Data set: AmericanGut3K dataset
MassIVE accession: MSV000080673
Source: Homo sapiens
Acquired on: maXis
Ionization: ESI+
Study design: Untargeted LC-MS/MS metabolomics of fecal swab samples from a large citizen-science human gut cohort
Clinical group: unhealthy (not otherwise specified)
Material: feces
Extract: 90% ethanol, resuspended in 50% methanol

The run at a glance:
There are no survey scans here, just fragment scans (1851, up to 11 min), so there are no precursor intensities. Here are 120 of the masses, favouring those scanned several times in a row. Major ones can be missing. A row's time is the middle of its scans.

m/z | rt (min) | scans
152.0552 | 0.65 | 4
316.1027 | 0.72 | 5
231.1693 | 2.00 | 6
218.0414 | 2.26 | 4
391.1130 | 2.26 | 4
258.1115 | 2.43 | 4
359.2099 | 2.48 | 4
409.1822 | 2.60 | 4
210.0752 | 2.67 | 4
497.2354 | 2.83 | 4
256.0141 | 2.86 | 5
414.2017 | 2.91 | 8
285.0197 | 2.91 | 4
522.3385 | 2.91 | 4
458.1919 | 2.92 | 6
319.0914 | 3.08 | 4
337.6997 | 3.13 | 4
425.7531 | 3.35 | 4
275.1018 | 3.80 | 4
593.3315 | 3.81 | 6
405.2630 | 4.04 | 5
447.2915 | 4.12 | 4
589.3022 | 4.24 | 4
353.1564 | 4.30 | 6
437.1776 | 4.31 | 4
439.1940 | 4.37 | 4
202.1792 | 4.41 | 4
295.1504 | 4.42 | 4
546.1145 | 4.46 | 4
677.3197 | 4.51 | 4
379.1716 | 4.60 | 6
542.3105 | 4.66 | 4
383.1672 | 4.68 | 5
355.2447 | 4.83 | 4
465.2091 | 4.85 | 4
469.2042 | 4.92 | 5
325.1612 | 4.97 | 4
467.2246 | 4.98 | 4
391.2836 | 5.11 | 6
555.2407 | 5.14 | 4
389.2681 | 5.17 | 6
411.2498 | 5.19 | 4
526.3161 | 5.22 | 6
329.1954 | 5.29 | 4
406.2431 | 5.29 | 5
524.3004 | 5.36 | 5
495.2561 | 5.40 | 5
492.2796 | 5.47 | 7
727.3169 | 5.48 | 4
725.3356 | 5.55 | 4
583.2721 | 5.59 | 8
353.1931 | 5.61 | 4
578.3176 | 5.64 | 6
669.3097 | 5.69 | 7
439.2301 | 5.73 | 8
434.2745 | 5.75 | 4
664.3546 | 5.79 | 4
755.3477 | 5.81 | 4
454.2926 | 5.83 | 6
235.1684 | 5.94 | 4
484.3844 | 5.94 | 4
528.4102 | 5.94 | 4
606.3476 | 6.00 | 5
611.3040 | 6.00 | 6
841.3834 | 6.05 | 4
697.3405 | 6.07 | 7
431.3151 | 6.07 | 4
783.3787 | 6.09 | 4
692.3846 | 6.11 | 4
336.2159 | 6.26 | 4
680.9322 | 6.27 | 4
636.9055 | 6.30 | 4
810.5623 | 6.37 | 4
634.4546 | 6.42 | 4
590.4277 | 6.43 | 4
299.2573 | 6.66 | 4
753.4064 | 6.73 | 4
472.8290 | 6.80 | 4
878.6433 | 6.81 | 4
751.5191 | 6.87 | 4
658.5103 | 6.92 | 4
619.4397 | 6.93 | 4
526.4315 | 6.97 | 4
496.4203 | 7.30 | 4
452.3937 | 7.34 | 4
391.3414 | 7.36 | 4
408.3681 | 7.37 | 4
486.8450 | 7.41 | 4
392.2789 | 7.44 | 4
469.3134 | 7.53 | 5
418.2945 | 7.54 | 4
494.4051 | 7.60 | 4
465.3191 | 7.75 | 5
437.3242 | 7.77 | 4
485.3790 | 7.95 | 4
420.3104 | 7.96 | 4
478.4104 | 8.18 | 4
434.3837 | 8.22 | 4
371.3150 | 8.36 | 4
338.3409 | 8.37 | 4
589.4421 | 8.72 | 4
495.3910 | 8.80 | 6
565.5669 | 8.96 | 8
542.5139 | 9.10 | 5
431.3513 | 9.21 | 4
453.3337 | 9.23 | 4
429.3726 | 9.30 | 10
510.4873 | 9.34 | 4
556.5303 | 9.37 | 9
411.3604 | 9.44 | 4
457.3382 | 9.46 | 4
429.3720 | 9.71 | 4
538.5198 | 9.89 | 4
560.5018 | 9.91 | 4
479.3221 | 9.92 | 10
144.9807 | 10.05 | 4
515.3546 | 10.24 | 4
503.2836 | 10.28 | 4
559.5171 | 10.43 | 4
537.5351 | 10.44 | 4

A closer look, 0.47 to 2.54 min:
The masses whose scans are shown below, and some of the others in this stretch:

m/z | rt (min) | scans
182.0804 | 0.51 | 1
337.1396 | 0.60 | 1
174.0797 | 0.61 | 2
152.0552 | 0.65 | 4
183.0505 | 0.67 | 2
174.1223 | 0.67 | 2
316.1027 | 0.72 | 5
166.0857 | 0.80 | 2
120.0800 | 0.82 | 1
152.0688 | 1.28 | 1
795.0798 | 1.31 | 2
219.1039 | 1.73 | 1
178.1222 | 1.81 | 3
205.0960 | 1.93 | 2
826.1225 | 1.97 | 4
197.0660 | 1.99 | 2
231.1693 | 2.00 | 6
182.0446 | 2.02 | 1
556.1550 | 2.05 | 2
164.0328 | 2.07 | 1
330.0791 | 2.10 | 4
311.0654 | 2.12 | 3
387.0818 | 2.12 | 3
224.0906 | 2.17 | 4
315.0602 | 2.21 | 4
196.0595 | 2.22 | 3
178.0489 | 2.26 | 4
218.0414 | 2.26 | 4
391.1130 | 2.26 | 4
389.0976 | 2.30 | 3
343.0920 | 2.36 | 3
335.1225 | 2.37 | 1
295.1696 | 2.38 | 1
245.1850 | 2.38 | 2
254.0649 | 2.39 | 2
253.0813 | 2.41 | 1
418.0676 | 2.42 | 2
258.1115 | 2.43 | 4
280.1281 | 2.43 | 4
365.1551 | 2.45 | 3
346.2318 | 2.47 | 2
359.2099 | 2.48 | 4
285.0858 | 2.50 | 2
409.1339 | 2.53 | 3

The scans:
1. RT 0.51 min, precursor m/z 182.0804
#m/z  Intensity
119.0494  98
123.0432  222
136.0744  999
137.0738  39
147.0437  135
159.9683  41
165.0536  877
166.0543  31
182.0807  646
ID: C9H11NO3, seen as [M+H]+. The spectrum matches Tyrosine, c1cc(O)ccc1CC(N)C(=O)O (MSI level 2). Compound class: Carboxylic acids and derivatives.
Annotated peaks:
  119.0494 = C8H7O+ (loss of CH5NO2)
  123.0432 = C7H7O2+ (loss of C2H5NO)
  136.0744 = C8H10NO+ (loss of CH2O2)
  147.0437 = C9H7O2+ (loss of H2O + NH3)
  165.0536 = C9H9O3+ (loss of NH3)
  182.0807 = precursor

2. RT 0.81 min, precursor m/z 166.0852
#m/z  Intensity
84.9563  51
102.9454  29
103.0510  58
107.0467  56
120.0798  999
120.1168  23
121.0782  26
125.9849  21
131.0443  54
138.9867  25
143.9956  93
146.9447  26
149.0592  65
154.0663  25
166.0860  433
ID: Level 2: Phenylalanine | C9H11NO2 | [M+H]+ | NC(Cc1ccccc1)C(=O)O. (Carboxylic acids and derivatives).
Annotated peaks:
  120.0798 = C8H10N+ (loss of CH2O2)
  149.0592 = C9H9O2+ (loss of NH3)
  166.0860 = precursor

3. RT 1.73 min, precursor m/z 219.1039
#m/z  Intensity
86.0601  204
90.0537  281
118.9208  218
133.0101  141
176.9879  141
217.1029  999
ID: Low-mass fragments fit 90.0537 C3H8NO2+.

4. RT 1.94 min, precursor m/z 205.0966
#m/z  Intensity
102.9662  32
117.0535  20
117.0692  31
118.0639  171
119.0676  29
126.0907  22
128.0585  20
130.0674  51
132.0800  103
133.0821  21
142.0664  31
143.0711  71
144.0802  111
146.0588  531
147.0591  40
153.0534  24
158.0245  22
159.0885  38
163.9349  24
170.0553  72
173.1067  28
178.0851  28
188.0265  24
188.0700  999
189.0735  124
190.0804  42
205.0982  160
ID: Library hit: Tryptophan; C11H12N2O2; [M+H]+; NC(Cc1c[nH]c2ccccc12)C(=O)O. Alternative with the same formula: O=C(O)CNCc1c[nH]c2ccccc12. Compound class: Organoheterocyclic compounds / Indoles and derivatives.
Annotated peaks:
  117.0692 = C9H9+ (loss of C2H4N2O2)
  118.0639 = C8H8N+ (loss of C3H5NO2)
  132.0800 = C9H10N+ (loss of C2H3NO2)
  144.0802 = C10H10N+ (loss of CH3NO2)
  146.0588 = C9H8NO+ (loss of C2H5NO)
  188.0700 = C11H10NO2+ (loss of NH3)
  205.0982 = precursor

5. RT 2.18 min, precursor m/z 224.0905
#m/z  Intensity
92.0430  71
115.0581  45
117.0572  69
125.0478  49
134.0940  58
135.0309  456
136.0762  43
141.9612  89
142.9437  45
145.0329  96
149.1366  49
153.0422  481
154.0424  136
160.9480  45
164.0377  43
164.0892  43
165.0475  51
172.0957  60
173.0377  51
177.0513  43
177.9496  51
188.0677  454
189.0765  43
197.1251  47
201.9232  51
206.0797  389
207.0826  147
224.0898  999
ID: Composition C11H14NO4+; not identified further. This scan alone may not settle the call.

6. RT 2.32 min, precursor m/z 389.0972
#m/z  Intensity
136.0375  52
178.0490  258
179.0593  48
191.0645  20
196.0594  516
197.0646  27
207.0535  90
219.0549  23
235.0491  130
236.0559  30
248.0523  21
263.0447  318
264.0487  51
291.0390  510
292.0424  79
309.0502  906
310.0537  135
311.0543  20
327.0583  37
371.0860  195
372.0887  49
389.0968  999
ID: Likely formula C18H16N2O8 ([M+H]+, ion C18H17N2O8+).
Annotated peaks:
  178.0490 = C9H8NO3+
  179.0593 = C12H7N2+
  196.0594 = C9H10NO4+
  207.0535 = C13H7N2O+
  309.0502 = C16H9N2O5+
  327.0583 = C16H11N2O6+ (loss of C2H6O2)
  371.0860 = C18H15N2O7+ (loss of H2O)
  389.0968 = precursor

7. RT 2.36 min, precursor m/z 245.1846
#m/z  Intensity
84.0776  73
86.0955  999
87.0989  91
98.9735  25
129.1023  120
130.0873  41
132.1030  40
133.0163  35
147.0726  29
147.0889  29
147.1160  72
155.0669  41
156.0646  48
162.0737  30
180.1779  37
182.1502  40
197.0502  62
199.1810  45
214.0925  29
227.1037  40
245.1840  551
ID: Likely formula C12H24N2O3 ([M+H]+, ion C12H25N2O3+). Likely class: Carboxylic acids and derivatives. This scan alone may not settle the call.
Ranked candidates for C12H24N2O3 [M+H]+:
  Leucylleucine, CC(C)CC(N)C(=O)NC(CC(C)C)C(=O)O, p=0.15
  H-Leu-Ile-OH, CCC(C)C(NC(=O)C(N)CC(C)C)C(=O)O, p=0.06
  none of these, p=0.79
Annotated peaks:
  86.0955 = C5H12N+
  129.1023 = C6H13N2O+
  147.1160 = C11H15+
  245.1840 = precursor

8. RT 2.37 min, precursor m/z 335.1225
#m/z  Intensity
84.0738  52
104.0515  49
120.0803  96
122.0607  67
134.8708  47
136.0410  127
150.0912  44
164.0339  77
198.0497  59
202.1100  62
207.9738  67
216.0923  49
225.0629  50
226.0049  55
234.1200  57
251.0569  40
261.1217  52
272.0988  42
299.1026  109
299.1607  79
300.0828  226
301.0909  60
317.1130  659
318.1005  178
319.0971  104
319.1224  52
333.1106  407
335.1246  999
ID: Neutral losses: H2O + NH3 to 300.0828. Low-mass fragments fit 150.0912 C9H12NO+, 120.0803 C8H10N+.

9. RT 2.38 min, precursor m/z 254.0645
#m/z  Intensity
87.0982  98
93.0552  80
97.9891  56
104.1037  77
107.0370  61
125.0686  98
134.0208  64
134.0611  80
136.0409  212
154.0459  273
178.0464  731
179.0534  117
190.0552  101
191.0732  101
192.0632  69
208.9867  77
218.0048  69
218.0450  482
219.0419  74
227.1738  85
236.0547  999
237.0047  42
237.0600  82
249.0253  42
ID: Ion formula probably C11H12NO6+. This scan alone may not settle the call.

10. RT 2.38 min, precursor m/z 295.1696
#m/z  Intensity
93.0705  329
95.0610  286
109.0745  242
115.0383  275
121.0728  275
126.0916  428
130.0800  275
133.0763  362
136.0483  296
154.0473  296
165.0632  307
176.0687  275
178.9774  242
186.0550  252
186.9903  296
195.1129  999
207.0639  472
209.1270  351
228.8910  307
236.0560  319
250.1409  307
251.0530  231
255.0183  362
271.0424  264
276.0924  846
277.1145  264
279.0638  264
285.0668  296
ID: Unassigned.

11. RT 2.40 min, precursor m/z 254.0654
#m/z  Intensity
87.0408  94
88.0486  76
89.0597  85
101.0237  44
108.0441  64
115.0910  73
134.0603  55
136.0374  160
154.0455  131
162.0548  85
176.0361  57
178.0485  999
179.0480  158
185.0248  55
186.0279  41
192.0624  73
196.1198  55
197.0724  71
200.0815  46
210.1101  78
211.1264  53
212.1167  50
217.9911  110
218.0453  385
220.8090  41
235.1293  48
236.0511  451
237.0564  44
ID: Likely formula C11H11NO6 ([M+H]+, ion C11H12NO6+).

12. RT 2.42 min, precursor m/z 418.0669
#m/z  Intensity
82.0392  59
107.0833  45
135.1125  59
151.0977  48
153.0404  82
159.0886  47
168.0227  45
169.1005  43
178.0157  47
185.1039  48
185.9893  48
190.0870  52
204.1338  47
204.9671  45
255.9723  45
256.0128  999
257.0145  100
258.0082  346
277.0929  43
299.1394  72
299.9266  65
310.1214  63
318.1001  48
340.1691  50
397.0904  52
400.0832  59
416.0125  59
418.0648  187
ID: Neutral losses: C6H10O5 to 256.0128. Low-mass fragments fit 82.0392 C3H4N3+.

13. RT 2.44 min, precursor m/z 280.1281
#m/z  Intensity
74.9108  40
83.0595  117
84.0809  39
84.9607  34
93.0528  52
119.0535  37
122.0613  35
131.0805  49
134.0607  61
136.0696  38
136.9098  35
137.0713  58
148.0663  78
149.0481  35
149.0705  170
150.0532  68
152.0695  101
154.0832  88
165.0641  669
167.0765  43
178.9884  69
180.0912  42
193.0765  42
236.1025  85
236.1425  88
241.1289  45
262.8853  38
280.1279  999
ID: Low-mass fragments fit 131.0805 C5H11N2O2+, 84.0809 C5H10N+, 83.0595 C4H7N2+.

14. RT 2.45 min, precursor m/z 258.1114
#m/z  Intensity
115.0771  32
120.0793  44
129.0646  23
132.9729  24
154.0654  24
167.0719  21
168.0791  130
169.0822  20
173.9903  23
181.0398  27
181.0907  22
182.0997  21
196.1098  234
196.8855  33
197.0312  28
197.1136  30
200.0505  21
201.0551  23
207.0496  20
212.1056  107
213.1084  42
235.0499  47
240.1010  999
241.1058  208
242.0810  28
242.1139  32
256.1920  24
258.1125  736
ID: Candidate ion formulas, none certain: C15H16NO3+, score 0.94. The first would be C15H15NO3 as [M+H]+. If C15H16NO3+: fragments: 240.1010 C15H14NO2+, 212.1056 C14H14NO+, 196.1098 C14H14N+, 168.0791 C12H10N+, 120.0793 C8H10N+. Neutral losses: CH2O2 to 212.1056.

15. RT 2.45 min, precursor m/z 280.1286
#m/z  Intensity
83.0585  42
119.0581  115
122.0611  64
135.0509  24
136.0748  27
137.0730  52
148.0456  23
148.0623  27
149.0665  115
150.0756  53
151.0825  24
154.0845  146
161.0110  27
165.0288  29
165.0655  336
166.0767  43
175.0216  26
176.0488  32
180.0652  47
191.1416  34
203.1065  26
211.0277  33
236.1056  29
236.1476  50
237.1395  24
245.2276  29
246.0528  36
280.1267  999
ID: Ion formula probably C13H18N3O4+.
Annotated peaks:
  136.0748 = C8H10NO+
  150.0756 = C5H12NO4+
  154.0845 = C8H12NO2+
  165.0288 = C7H5N2O3+
  165.0655 = C8H9N2O2+
  180.0652 = C9H10NO3+
  191.1416 = C11H17N3+•
  280.1267 = precursor

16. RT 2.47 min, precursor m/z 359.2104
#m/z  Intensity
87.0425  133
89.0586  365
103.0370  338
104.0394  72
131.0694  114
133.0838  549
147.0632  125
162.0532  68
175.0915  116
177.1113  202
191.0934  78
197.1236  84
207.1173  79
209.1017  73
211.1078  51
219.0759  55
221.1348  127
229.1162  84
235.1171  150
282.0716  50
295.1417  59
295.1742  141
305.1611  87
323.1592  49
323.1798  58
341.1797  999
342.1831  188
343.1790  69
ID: Likely magnesium adduct ion: MgC17H35O4S+.

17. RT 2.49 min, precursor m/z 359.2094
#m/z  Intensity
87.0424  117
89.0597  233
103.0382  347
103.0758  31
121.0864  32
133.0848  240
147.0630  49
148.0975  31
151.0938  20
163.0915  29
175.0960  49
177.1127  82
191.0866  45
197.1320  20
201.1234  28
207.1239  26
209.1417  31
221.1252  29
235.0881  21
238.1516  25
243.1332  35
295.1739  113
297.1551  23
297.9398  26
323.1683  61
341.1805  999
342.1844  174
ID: Likely magnesium adduct ion: MgC17H35O4S+.

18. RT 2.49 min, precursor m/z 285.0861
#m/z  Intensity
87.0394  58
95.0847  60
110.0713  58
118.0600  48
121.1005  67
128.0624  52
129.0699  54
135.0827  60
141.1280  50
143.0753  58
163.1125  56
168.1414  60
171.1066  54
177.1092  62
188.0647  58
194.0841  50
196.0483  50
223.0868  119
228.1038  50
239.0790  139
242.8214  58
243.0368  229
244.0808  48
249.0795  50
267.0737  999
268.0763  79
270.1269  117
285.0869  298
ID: Ion formula probably C15H13N2O4+.
Annotated peaks:
  129.0699 = C10H9+
  223.0868 = C14H11N2O+ (loss of CH2O3)
  239.0790 = C14H11N2O2+ (loss of CH2O2)
  267.0737 = C15H11N2O3+ (loss of H2O)
  285.0869 = precursor

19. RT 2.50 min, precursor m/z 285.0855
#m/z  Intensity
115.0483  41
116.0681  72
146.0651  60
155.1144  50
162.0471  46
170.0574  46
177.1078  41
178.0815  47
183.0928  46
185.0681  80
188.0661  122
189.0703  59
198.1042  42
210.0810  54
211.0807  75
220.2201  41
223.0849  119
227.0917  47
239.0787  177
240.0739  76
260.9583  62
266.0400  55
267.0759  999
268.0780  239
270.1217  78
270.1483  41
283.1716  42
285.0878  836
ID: Candidate ion formulas, none certain: C15H13N2O4+, score 0.62. The first would be C15H12N2O4 as [M+H]+. If C15H13N2O4+: fragments: 267.0759 C15H11N2O3+, 239.0787 C14H11N2O2+, 223.0849 C14H11N2O+. Neutral losses: CH2O2 to 239.0787.

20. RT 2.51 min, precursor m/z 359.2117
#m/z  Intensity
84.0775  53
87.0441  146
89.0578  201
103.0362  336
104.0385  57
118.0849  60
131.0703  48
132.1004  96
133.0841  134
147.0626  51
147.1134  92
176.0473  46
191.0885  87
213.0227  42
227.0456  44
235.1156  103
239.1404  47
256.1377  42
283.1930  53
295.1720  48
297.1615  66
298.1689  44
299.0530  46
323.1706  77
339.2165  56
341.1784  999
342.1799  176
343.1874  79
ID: Likely magnesium adduct ion: MgC17H35O4S+.

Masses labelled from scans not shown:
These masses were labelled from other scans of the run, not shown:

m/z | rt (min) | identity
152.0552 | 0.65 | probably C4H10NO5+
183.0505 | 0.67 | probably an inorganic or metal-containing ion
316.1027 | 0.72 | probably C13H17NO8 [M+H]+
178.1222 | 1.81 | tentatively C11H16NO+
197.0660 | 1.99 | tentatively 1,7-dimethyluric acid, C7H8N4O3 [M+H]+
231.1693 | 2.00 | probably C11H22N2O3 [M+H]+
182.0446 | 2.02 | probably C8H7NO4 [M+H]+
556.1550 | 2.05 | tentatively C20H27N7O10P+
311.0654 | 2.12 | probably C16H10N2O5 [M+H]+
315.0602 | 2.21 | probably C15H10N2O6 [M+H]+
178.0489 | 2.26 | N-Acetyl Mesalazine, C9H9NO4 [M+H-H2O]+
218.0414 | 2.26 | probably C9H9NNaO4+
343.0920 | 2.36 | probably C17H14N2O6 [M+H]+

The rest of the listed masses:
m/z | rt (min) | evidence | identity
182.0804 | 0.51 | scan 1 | putatively Tyrosine, C9H11NO3 [M+H]+
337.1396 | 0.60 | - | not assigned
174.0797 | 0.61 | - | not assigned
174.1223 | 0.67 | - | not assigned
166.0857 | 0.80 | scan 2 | putatively Phenylalanine, C9H11NO2 [M+H]+
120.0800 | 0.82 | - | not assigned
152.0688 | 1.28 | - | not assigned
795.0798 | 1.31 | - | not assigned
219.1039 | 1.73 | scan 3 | not assigned
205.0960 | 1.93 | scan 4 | putatively Tryptophan or an isomer, C11H12N2O2 [M+H]+
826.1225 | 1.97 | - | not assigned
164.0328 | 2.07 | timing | probably [M+H-H2O]+ of the molecule that gives 182.0446 (C8H7NO4)
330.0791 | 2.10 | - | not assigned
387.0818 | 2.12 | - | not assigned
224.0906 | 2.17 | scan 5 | probably C11H14NO4+
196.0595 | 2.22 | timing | probably [M+H]+ of the molecule that gives 178.0489 (N-Acetyl Mesalazine)
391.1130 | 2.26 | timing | probably [2M+H]+ of the molecule that gives 178.0489 (N-Acetyl Mesalazine)
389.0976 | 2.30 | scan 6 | probably C18H16N2O8 [M+H]+
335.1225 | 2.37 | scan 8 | not assigned
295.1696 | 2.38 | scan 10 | not assigned
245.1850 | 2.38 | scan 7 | probably C12H24N2O3 [M+H]+
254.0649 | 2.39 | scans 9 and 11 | probably C11H11NO6 [M+H]+
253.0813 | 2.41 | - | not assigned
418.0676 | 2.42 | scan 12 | not assigned
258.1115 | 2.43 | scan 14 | not assigned
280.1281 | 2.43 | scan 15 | tentatively C13H18N3O4+
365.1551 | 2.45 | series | likely an ethoxylated polymer, in a series with steps of C2H4O
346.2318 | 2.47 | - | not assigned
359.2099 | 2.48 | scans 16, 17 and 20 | probably a magnesium adduct ion
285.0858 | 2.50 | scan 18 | tentatively C15H13N2O4+
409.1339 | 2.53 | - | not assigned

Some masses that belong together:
- At 2.02 min, 2 masses probably come from one molecule, C8H7NO4: 182.0446 [M+H]+ and 164.0328 [M+H-H2O]+.
- At 2.26 min, 3 masses probably come from one molecule, N-Acetyl Mesalazine (C9H9NO4): 178.0489 [M+H-H2O]+, 196.0595 [M+H]+ and 391.1130 [2M+H]+.